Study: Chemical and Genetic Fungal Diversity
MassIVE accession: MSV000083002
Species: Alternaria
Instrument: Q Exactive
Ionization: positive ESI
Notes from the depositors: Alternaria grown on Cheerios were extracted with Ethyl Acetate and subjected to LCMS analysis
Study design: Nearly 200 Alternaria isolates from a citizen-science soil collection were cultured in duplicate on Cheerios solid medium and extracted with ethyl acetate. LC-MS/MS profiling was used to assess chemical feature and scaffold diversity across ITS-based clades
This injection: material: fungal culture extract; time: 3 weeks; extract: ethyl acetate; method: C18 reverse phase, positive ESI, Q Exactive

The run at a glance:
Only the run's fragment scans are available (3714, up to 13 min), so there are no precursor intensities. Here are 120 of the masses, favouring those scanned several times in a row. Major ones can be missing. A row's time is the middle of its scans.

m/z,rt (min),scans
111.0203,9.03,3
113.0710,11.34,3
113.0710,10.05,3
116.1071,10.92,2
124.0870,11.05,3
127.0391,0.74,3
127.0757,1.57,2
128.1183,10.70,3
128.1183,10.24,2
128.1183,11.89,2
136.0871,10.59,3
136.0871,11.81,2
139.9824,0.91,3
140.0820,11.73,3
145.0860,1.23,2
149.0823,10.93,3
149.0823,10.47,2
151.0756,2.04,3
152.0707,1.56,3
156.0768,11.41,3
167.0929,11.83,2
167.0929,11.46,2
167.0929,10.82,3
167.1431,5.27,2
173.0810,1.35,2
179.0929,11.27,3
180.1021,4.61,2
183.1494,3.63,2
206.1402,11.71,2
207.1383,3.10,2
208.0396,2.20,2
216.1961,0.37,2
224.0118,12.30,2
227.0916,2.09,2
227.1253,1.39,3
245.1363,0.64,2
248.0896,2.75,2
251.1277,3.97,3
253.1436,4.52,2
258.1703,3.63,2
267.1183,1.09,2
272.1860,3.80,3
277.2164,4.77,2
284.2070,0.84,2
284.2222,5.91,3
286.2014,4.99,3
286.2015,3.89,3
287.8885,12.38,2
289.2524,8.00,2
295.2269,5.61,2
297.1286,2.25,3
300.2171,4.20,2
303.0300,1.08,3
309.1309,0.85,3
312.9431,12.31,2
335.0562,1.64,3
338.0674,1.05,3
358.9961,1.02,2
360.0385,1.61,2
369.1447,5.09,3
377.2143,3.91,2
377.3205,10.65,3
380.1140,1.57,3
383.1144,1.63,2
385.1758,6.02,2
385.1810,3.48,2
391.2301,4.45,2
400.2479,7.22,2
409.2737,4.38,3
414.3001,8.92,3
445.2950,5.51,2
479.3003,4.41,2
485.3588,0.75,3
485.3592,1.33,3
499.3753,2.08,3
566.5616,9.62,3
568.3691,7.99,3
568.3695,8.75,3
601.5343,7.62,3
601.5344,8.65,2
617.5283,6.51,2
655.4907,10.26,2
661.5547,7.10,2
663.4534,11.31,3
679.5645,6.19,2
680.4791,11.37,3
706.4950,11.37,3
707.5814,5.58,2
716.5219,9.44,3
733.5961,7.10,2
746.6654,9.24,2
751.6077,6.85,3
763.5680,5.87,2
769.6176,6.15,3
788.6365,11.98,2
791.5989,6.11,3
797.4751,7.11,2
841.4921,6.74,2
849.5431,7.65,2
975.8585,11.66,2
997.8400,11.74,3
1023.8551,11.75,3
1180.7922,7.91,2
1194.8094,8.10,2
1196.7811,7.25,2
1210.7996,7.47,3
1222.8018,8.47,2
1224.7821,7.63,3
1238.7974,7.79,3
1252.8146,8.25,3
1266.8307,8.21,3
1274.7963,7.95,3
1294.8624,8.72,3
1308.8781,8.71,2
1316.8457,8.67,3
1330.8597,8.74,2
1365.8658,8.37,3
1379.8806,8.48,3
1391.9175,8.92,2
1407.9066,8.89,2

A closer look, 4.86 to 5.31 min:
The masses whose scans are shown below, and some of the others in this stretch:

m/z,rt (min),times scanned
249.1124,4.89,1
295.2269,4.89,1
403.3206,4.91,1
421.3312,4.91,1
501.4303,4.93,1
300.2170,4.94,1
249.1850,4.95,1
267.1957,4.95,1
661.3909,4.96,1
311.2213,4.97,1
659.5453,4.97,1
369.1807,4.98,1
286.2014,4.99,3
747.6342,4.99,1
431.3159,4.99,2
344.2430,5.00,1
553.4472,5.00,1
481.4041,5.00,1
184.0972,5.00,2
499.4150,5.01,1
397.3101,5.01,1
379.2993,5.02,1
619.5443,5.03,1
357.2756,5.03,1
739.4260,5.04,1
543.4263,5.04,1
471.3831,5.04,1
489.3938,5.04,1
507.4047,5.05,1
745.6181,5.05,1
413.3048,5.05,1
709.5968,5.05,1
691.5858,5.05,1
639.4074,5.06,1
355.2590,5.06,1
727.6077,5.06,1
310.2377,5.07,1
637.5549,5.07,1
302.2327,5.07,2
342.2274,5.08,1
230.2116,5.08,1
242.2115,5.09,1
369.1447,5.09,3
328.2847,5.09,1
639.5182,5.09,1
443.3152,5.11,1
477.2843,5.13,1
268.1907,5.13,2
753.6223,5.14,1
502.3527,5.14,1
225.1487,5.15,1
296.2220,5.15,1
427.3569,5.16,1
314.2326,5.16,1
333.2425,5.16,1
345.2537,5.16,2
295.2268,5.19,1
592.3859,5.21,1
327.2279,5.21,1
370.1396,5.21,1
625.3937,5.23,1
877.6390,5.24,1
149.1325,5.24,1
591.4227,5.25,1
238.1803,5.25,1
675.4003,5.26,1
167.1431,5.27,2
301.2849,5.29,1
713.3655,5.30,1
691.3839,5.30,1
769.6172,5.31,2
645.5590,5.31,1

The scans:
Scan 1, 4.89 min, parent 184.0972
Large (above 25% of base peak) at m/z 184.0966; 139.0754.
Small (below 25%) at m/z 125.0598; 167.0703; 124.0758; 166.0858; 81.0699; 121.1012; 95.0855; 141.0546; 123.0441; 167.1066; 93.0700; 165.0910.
The ion is C9H14NO3+.
Annotated peaks:
- m/z 184.0966 precursor
- m/z 167.0703 C9H11O3+ (loss of NH3)
- m/z 166.0858 C9H12NO2+ (loss of H2O)
- m/z 141.0546 C7H9O3+ (loss of C2H5N)
- m/z 139.0754 C8H11O2+ (loss of CH3NO)
- m/z 125.0598 C7H9O2+ (loss of C2H5NO)
- m/z 124.0758 C7H10NO+ (loss of C2H4O2)
- m/z 123.0441 C7H7O2+ (loss of C2H7NO)
- m/z 95.0855 C7H11+ (loss of C2H3NO3)
- m/z 93.0700 C7H9+ (loss of C2H5NO3)
- m/z 81.0699 C6H9+

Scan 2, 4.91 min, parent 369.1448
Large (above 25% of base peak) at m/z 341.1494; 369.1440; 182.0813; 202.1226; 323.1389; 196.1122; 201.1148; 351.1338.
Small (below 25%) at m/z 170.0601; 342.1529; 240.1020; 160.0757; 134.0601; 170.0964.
Ion C20H21N2O5+, likely [M+H]+ of C20H20N2O5; structure open.
Annotated peaks:
- m/z 369.1440 precursor
- m/z 351.1338 C20H19N2O4+ (loss of H2O)
- m/z 341.1494 C19H21N2O4+ (loss of CO)
- m/z 323.1389 C19H19N2O3+ (loss of CH2O2)
- m/z 240.1020 C15H14NO2+
- m/z 202.1226 C13H16NO+
- m/z 201.1148 C13H15NO+•
- m/z 196.1122 C14H14N+
- m/z 182.0813 C9H12NO3+
- m/z 170.0964 C12H12N+
- m/z 170.0601 C11H8NO+
- m/z 160.0757 C10H10NO+
- m/z 134.0601 C8H8NO+

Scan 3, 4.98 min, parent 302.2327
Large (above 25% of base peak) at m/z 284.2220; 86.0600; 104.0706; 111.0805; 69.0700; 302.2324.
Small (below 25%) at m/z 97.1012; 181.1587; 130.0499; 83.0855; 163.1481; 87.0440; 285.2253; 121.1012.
Ion C16H32NO4+, likely [M+H]+ of C16H31NO4; structure open.
Annotated peaks:
- m/z 302.2324 precursor
- m/z 284.2220 C16H30NO3+ (loss of H2O)
- m/z 181.1587 C12H21O+
- m/z 163.1481 C12H19+
- m/z 130.0499 C5H8NO3+
- m/z 111.0805 C7H11O+
- m/z 104.0706 C4H10NO2+
- m/z 97.1012 C7H13+
- m/z 87.0440 C4H7O2+
- m/z 86.0600 C4H8NO+
- m/z 83.0855 C6H11+
- m/z 69.0700 C5H9+

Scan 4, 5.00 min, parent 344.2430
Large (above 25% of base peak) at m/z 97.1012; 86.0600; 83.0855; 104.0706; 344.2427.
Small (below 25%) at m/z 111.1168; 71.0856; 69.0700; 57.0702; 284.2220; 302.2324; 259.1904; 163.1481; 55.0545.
Ion C18H34NO5+, likely [M+H]+ of C18H33NO5; structure open.
Annotated peaks:
- m/z 344.2427 precursor
- m/z 302.2324 C16H32NO4+ (loss of C2H2O)
- m/z 284.2220 C16H30NO3+ (loss of C2H4O2)
- m/z 259.1904 C14H27O4+ (loss of C4H7NO)
- m/z 163.1481 C12H19+
- m/z 111.1168 C8H15+
- m/z 104.0706 C4H10NO2+
- m/z 97.1012 C7H13+
- m/z 86.0600 C4H8NO+
- m/z 83.0855 C6H11+
- m/z 71.0856 C5H11+
- m/z 69.0700 C5H9+
- m/z 57.0702 C4H9+
- m/z 55.0545 C4H7+

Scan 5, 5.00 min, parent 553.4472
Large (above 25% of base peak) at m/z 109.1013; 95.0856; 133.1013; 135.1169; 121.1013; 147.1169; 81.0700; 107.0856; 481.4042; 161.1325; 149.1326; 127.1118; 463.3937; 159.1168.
Ranked ion formulas (unconfirmed): C33H61O6+ 0.87. Assuming C33H61O6+: fragments: 481.4042 C33H53O2+, 463.3937 C33H51O+, 161.1325 C12H17+, 159.1168 C12H15+, 149.1326 C11H17+, 127.1118 C8H15O+, 109.1013 C8H13+, 107.0856 C8H11+, 95.0856 C7H11+, 81.0700 C6H9+.

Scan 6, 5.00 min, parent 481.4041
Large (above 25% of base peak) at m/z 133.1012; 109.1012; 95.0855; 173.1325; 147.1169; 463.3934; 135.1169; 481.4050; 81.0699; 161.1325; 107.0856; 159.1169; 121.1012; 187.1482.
The ion is C33H53O2+.
Annotated peaks:
- m/z 481.4050 precursor
- m/z 463.3934 C33H51O+ (loss of H2O)
- m/z 187.1482 C14H19+
- m/z 173.1325 C13H17+
- m/z 161.1325 C12H17+
- m/z 159.1169 C12H15+
- m/z 109.1012 C8H13+
- m/z 107.0856 C8H11+
- m/z 95.0855 C7H11+
- m/z 81.0699 C6H9+

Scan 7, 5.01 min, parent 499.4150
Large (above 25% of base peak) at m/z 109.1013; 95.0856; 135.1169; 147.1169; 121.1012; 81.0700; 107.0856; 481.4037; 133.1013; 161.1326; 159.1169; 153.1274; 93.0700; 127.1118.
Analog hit: Protopanaxadiol | CC(C)=CCCC(C)(O)C1CCC2(C)C1C(O)CC1C3(C)CCC(O)C(C)(C)C3CCC12C | [M+H-H2O]+ | delta +56.0262 | +C3H4O. Ion formula C33H55O3+. The link is tentative.
Annotated peaks:
- m/z 161.1326 C12H17+
- m/z 159.1169 C12H15+
- m/z 153.1274 C10H17O+
- m/z 127.1118 C8H15O+
- m/z 109.1013 C8H13+
- m/z 107.0856 C8H11+
- m/z 95.0856 C7H11+
- m/z 93.0700 C7H9+
- m/z 81.0700 C6H9+

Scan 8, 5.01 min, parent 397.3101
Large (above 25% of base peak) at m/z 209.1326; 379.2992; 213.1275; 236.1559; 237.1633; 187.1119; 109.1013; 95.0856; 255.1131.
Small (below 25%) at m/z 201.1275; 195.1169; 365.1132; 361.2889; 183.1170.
The ion is C27H41O2+.
Annotated peaks:
- m/z 379.2992 C27H39O+ (loss of H2O)
- m/z 361.2889 C27H37+ (loss of 2 H2O)
- m/z 237.1633 C18H21+
- m/z 236.1559 C18H20+•
- m/z 213.1275 C15H17O+
- m/z 209.1326 C16H17+
- m/z 201.1275 C14H17O+
- m/z 195.1169 C15H15+
- m/z 187.1119 C13H15O+
- m/z 183.1170 C14H15+
- m/z 109.1013 C8H13+
- m/z 95.0856 C7H11+

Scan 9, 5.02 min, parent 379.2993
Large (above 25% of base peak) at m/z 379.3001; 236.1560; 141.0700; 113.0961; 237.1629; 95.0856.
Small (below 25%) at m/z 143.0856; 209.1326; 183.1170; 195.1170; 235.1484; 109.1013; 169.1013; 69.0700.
Tentative composition C27H39O+.
Annotated peaks:
- m/z 379.3001 precursor
- m/z 236.1560 C18H20+•
- m/z 235.1484 C18H19+
- m/z 209.1326 C16H17+
- m/z 195.1170 C15H15+
- m/z 183.1170 C14H15+
- m/z 169.1013 C13H13+
- m/z 143.0856 C11H11+
- m/z 141.0700 C11H9+
- m/z 113.0961 C7H13O+
- m/z 109.1013 C8H13+
- m/z 95.0856 C7H11+
- m/z 69.0700 C5H9+

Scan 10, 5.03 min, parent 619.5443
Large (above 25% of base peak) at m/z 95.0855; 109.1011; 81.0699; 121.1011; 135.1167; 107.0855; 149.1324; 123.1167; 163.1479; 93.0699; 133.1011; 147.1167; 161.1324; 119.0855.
The ion is best explained as C43H71O2+.
Annotated peaks:
- m/z 163.1479 C12H19+
- m/z 161.1324 C12H17+
- m/z 149.1324 C11H17+
- m/z 119.0855 C9H11+
- m/z 109.1011 C8H13+
- m/z 107.0855 C8H11+
- m/z 95.0855 C7H11+
- m/z 93.0699 C7H9+
- m/z 81.0699 C6H9+

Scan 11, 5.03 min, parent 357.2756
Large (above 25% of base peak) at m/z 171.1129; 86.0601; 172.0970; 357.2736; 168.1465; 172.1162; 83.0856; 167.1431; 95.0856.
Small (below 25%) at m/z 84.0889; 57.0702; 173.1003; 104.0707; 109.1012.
Ranked ion formulas (unconfirmed): C19H37N2O4+ 0.11. Small ions: 172.0970 C8H14NO3+, 171.1129 C8H15N2O2+, 167.1431 C11H19O+, 109.1012 C8H13+, 104.0707 C4H10NO2+, 95.0856 C7H11+, 86.0601 C4H8NO+, 83.0856 C6H11+, 57.0702 C4H9+.

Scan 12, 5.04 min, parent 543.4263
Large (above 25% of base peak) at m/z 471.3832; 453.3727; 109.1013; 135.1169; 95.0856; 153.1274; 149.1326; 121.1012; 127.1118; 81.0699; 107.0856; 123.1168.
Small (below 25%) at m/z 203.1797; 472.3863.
Ranked ion formulas (unconfirmed): C31H59O7+ 0.77. Top candidate: [M+H]+ of C31H58O7. Assuming C31H59O7+: fragments: 471.3832 C31H51O3+, 453.3727 C31H49O2+, 203.1797 C15H23+, 153.1274 C10H17O+, 149.1326 C11H17+, 127.1118 C8H15O+, 109.1013 C8H13+, 107.0856 C8H11+, 95.0856 C7H11+, 81.0699 C6H9+.

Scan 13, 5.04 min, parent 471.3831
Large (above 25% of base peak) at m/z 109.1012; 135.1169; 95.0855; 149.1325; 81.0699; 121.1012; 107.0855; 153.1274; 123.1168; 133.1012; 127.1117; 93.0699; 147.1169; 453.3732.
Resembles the [M+H]+ spectrum of Uvaol (CC1CCC2(CO)CCC3(C)C(=CCC4C5(C)CCC(O)C(C)(C)C5CCC43C)C2C1C, m/z 443.3884); the precursor differs by +CO. That gives C31H50O3 ([M+H]+). Treat the relationship as a lead only.
Annotated peaks:
- m/z 149.1325 C11H17+
- m/z 127.1117 C8H15O+
- m/z 109.1012 C8H13+
- m/z 107.0855 C8H11+
- m/z 95.0855 C7H11+
- m/z 93.0699 C7H9+
- m/z 81.0699 C6H9+

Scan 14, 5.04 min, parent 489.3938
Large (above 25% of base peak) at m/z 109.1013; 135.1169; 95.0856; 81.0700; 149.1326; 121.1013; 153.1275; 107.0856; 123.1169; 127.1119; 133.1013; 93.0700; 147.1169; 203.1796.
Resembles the [M+H]+ spectrum of Dipterocarpol (CC(C)=CCCC(C)(O)C1CCC2(C)C1CCC1C3(C)CCC(=O)C(C)(C)C3CCC12C, m/z 443.3884); the precursor differs by +CH2O2. That gives C31H52O4 ([M+H]+). The formula is firmer than the structure.
Annotated peaks:
- m/z 203.1796 C15H23+
- m/z 149.1326 C11H17+
- m/z 127.1119 C8H15O+
- m/z 109.1013 C8H13+
- m/z 107.0856 C8H11+
- m/z 95.0856 C7H11+
- m/z 93.0700 C7H9+
- m/z 81.0700 C6H9+

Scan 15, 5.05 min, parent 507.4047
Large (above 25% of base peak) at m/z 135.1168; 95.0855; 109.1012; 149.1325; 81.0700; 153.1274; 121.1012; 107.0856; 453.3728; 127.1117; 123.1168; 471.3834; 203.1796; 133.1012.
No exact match. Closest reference: Panaxadiol, CC1(C)CCCC(C)(C2CCC3(C)C2C(O)CC2C4(C)CCC(O)C(C)(C)C4CCC23C)O1 ([M+H]+ 461.3989), shifted by +46.0055 (+CH2O2). Formula C31H54O5, [M+H]+. Treat the relationship as a lead only.
Annotated peaks:
- m/z 471.3834 C31H51O3+ (loss of 2 H2O)
- m/z 453.3728 C31H49O2+ (loss of 3 H2O)
- m/z 203.1796 C15H23+
- m/z 149.1325 C11H17+
- m/z 127.1117 C8H15O+
- m/z 109.1012 C8H13+
- m/z 107.0856 C8H11+
- m/z 95.0855 C7H11+
- m/z 81.0700 C6H9+

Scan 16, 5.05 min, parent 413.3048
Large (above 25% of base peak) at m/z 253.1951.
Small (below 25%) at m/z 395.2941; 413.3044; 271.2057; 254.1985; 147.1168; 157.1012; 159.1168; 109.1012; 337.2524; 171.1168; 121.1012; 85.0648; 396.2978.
Level 3: related to the [M+H-H2O]+ ion of diosgenin, CC1CCC2(OC1)OC1CC3C4CC=C5CC(O)CCC5(C)C4CCC3(C)C1C2C, with +O (+15.9949 Da). That gives C27H41O3+. The formula is firmer than the structure.
Annotated peaks:
- m/z 413.3044 precursor
- m/z 395.2941 C27H39O2+ (loss of H2O)
- m/z 271.2057 C19H27O+
- m/z 253.1951 C19H25+
- m/z 171.1168 C13H15+
- m/z 159.1168 C12H15+
- m/z 157.1012 C12H13+
- m/z 109.1012 C8H13+

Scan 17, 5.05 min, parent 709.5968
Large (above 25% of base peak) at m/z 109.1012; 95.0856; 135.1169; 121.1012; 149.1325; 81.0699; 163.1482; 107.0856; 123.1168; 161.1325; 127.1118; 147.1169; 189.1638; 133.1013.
Ranked ion formulas (unconfirmed): C43H81O7+ 0.79. Top candidate: [M+H]+ of C43H80O7. Assuming C43H81O7+: assigned product ions: 189.1638 C14H21+, 163.1482 C12H19+, 161.1325 C12H17+, 149.1325 C11H17+, 127.1118 C8H15O+, 109.1012 C8H13+, 107.0856 C8H11+, 95.0856 C7H11+, 81.0699 C6H9+.

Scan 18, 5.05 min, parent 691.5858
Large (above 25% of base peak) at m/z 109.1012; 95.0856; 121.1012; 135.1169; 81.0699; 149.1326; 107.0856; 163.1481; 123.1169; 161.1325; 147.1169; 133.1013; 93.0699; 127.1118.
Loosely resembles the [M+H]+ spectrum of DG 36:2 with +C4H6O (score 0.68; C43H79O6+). Ranked ion formulas (unconfirmed): C43H79O6+ 0.56. Top candidate: [M+H]+ of C43H78O6. Assuming C43H79O6+: fragment formulas: 163.1481 C12H19+, 161.1325 C12H17+, 149.1326 C11H17+, 127.1118 C8H15O+, 109.1012 C8H13+, 107.0856 C8H11+, 95.0856 C7H11+, 93.0699 C7H9+, 81.0699 C6H9+.

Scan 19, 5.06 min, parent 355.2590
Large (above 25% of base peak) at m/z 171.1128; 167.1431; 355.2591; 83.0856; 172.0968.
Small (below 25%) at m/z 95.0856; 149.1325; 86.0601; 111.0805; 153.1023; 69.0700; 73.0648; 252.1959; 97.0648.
The ion is C19H35N2O4+.
Annotated peaks:
- m/z 355.2591 precursor
- m/z 252.1959 C15H26NO2+
- m/z 172.0968 C8H14NO3+
- m/z 171.1128 C8H15N2O2+
- m/z 167.1431 C11H19O+
- m/z 153.1023 C8H13N2O+
- m/z 149.1325 C11H17+
- m/z 111.0805 C7H11O+
- m/z 97.0648 C6H9O+
- m/z 95.0856 C7H11+
- m/z 86.0601 C4H8NO+
- m/z 83.0856 C6H11+
- m/z 73.0648 C4H9O+
- m/z 69.0700 C5H9+

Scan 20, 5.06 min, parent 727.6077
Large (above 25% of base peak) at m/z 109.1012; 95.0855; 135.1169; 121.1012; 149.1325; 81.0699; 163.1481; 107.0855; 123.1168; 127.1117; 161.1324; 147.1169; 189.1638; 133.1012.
Ranked ion formulas (unconfirmed): C43H83O8+ 0.87. Top candidate: [M+H]+ of C43H82O8. Assuming C43H83O8+: assigned ions: 189.1638 C14H21+, 163.1481 C12H19+, 161.1324 C12H17+, 149.1325 C11H17+, 127.1117 C8H15O+, 109.1012 C8H13+, 107.0855 C8H11+, 95.0855 C7H11+, 81.0699 C6H9+.

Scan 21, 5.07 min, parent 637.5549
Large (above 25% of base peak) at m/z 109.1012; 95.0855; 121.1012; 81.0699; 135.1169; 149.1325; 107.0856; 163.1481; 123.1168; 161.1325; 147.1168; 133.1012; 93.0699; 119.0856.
C43H73O3+ fits the precursor's mass; [M+H]+ of C43H72O3. Structure not assigned.
Annotated peaks:
- m/z 163.1481 C12H19+
- m/z 161.1325 C12H17+
- m/z 149.1325 C11H17+
- m/z 119.0856 C9H11+
- m/z 109.1012 C8H13+
- m/z 107.0856 C8H11+
- m/z 95.0855 C7H11+
- m/z 93.0699 C7H9+
- m/z 81.0699 C6H9+

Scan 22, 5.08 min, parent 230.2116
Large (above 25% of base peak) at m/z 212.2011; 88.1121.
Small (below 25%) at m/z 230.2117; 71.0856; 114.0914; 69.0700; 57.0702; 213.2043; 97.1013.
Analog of 3-hydroxylauroyl amylamine (CCCCCCCCCC(O)CC(=O)NCCCCC); mass difference -56.0626, -C4H8. That gives C13H27NO2 ([M+H]+). Most simply C4H8 fewer (shorter chain), position undetermined.
Annotated peaks:
- m/z 230.2117 precursor
- m/z 212.2011 C13H26NO+ (loss of H2O)
- m/z 114.0914 C6H12NO+
- m/z 97.1013 C7H13+
- m/z 88.1121 C5H14N+
- m/z 71.0856 C5H11+
- m/z 69.0700 C5H9+
- m/z 57.0702 C4H9+

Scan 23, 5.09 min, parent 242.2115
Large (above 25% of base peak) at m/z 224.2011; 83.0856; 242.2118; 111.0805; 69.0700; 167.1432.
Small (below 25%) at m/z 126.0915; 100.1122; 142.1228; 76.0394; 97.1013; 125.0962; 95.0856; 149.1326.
Ion C14H28NO2+, likely [M+H]+ of C14H27NO2; structure open.
Ranked candidates for C14H27NO2 [M+H]+:
- CCCCCC(O)CC(=O)NC1CCCCC1 (in silico), p=0.13
- none of these, p=0.87
Annotated peaks:
- m/z 242.2118 precursor
- m/z 224.2011 C14H26NO+ (loss of H2O)
- m/z 167.1432 C11H19O+ (loss of C3H9NO)
- m/z 149.1326 C11H17+
- m/z 142.1228 C8H16NO+
- m/z 126.0915 C7H12NO+
- m/z 125.0962 C8H13O+
- m/z 111.0805 C7H11O+
- m/z 100.1122 C6H14N+
- m/z 97.1013 C7H13+
- m/z 95.0856 C7H11+
- m/z 83.0856 C6H11+
- m/z 76.0394 C2H6NO2+
- m/z 69.0700 C5H9+

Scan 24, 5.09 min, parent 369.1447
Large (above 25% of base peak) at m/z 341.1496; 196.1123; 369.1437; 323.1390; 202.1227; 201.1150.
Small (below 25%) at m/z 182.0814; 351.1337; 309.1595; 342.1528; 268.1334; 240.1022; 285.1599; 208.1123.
Ion C20H21N2O5+, likely [M+H]+ of C20H20N2O5; structure open.
Annotated peaks:
- m/z 369.1437 precursor
- m/z 351.1337 C20H19N2O4+ (loss of H2O)
- m/z 341.1496 C19H21N2O4+ (loss of CO)
- m/z 323.1390 C19H19N2O3+ (loss of CH2O2)
- m/z 285.1599 C17H21N2O2+ (loss of C3O3)
- m/z 268.1334 C17H18NO2+
- m/z 240.1022 C15H14NO2+
- m/z 208.1123 C15H14N+
- m/z 202.1227 C13H16NO+
- m/z 201.1150 C13H15NO+•
- m/z 196.1123 C14H14N+
- m/z 182.0814 C9H12NO3+

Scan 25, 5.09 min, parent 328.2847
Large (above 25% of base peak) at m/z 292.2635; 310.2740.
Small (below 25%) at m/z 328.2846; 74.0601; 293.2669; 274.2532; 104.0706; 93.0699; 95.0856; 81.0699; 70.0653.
Ion C19H38NO3+, likely [M+H]+ of C19H37NO3; structure open.
Annotated peaks:
- m/z 328.2846 precursor
- m/z 310.2740 C19H36NO2+ (loss of H2O)
- m/z 292.2635 C19H34NO+ (loss of 2 H2O)
- m/z 274.2532 C19H32N+ (loss of 3 H2O)
- m/z 104.0706 C4H10NO2+
- m/z 95.0856 C7H11+
- m/z 93.0699 C7H9+
- m/z 81.0699 C6H9+
- m/z 74.0601 C3H8NO+
- m/z 70.0653 C4H8N+

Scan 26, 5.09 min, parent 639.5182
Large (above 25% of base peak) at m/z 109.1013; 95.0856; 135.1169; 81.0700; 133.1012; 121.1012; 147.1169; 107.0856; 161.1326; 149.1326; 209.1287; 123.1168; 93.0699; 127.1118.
Small ions: 161.1326 C12H17+, 149.1326 C11H17+, 127.1118 C8H15O+, 109.1013 C8H13+, 107.0856 C8H11+, 95.0856 C7H11+, 93.0699 C7H9+, 81.0700 C6H9+.

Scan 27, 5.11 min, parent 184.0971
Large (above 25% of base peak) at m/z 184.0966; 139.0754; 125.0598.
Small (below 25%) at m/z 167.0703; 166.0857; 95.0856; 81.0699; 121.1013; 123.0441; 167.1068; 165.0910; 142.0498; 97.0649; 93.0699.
The ion is C9H14NO3+.
Annotated peaks:
- m/z 184.0966 precursor
- m/z 167.0703 C9H11O3+ (loss of NH3)
- m/z 166.0857 C9H12NO2+ (loss of H2O)
- m/z 142.0498 C6H8NO3+ (loss of C3H6)
- m/z 139.0754 C8H11O2+ (loss of CH3NO)
- m/z 125.0598 C7H9O2+ (loss of C2H5NO)
- m/z 123.0441 C7H7O2+ (loss of C2H7NO)
- m/z 97.0649 C6H9O+ (loss of C3H5NO2)
- m/z 95.0856 C7H11+ (loss of C2H3NO3)
- m/z 93.0699 C7H9+ (loss of C2H5NO3)
- m/z 81.0699 C6H9+

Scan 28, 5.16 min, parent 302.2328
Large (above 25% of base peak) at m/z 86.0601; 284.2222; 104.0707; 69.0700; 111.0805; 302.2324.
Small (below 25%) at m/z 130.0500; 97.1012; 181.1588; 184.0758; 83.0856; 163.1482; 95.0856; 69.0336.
Ion C16H32NO4+, likely [M+H]+ of C16H31NO4; structure open.
Annotated peaks:
- m/z 302.2324 precursor
- m/z 284.2222 C16H30NO3+ (loss of H2O)
- m/z 181.1588 C12H21O+
- m/z 163.1482 C12H19+
- m/z 130.0500 C5H8NO3+
- m/z 111.0805 C7H11O+
- m/z 104.0707 C4H10NO2+
- m/z 97.1012 C7H13+
- m/z 95.0856 C7H11+
- m/z 86.0601 C4H8NO+
- m/z 83.0856 C6H11+
- m/z 69.0700 C5H9+
- m/z 69.0336 C4H5O+

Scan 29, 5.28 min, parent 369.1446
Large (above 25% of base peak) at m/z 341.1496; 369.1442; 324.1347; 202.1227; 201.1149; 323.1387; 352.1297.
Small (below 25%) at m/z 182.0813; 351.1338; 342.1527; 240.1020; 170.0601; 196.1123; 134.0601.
Ion C20H21N2O5+, likely [M+H]+ of C20H20N2O5; structure open.
Annotated peaks:
- m/z 369.1442 precursor
- m/z 351.1338 C20H19N2O4+ (loss of H2O)
- m/z 341.1496 C19H21N2O4+ (loss of CO)
- m/z 323.1387 C19H19N2O3+ (loss of CH2O2)
- m/z 240.1020 C15H14NO2+
- m/z 202.1227 C13H16NO+
- m/z 201.1149 C13H15NO+•
- m/z 196.1123 C14H14N+
- m/z 182.0813 C9H12NO3+
- m/z 170.0601 C11H8NO+
- m/z 134.0601 C8H8NO+

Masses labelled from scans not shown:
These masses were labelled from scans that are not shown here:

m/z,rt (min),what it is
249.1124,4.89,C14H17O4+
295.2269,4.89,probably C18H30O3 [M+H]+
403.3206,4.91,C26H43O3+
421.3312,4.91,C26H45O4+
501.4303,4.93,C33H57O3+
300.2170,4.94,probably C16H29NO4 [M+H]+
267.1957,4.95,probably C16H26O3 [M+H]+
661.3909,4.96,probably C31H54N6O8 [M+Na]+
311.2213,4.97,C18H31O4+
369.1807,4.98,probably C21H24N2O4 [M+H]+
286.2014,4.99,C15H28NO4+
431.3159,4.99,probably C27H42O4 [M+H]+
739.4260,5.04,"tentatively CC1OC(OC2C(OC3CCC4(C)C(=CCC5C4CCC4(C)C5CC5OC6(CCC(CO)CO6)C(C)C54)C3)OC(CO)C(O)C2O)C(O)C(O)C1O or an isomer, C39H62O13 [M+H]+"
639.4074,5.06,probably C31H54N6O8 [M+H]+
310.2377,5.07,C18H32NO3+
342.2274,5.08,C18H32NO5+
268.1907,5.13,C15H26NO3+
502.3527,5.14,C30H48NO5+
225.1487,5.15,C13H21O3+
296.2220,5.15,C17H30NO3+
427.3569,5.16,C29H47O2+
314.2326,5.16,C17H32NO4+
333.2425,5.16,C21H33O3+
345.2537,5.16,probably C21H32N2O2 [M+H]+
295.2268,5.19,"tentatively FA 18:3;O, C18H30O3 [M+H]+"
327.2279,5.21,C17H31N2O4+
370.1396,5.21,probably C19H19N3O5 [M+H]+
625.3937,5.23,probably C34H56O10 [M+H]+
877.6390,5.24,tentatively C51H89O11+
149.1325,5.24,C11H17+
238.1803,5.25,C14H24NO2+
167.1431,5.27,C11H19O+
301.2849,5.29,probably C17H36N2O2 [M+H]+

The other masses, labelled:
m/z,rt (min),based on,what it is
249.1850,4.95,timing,probably [M+H-H2O]+ of the molecule that gives 267.1957 (C16H26O3)
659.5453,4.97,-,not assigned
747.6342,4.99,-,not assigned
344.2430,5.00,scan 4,probably C18H33NO5 [M+H]+
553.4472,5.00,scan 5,not assigned
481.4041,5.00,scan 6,C33H53O2+
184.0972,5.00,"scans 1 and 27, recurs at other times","C9H14NO3+ (perhaps background, or a peak's tail)"
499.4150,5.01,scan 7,C33H55O3+
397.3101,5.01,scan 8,C27H41O2+
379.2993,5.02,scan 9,tentatively C27H39O+
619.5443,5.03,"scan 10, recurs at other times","C43H71O2+ (perhaps background, or a peak's tail)"
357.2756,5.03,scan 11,not assigned
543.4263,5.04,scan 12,not assigned
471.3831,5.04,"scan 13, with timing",probably [M+H-2H2O]+ of the molecule that gives 507.4047 (C31H54O5)
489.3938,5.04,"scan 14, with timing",probably [M+H-H2O]+ of the molecule that gives 507.4047 (C31H54O5)
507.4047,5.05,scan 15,probably C31H54O5 [M+H]+
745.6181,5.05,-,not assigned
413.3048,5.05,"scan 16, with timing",probably [M+H-H2O]+ of the molecule that gives 431.3159 (C27H42O4)
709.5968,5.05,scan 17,not assigned
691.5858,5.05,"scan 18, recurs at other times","not assigned (perhaps background, or a peak's tail)"
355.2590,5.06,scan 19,C19H35N2O4+
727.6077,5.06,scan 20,not assigned
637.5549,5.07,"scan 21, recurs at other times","probably C43H72O3 [M+H]+ (perhaps background, or a peak's tail)"
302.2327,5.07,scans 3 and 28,probably C16H31NO4 [M+H]+
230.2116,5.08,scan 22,probably C13H27NO2 [M+H]+
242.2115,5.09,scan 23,probably C14H27NO2 [M+H]+
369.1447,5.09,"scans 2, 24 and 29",probably C20H20N2O5 [M+H]+
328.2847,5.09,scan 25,probably C19H37NO3 [M+H]+
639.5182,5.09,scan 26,not assigned
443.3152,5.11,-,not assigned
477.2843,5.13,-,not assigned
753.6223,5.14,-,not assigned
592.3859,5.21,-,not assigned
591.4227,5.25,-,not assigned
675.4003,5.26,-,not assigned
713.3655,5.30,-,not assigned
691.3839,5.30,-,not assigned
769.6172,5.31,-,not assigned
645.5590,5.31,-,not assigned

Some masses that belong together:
- At 4.95 min, 2 masses probably come from one molecule, C16H26O3: 267.1957 [M+H]+ and 249.1850 [M+H-H2O]+.
- At 4.99 min, 2 masses probably come from one molecule, C27H42O4: 431.3159 [M+H]+ and 413.3048 [M+H-H2O]+.
- At 5.05 min, 3 masses probably come from one molecule, C31H54O5: 507.4047 [M+H]+, 489.3938 [M+H-H2O]+ and 471.3831 [M+H-2H2O]+.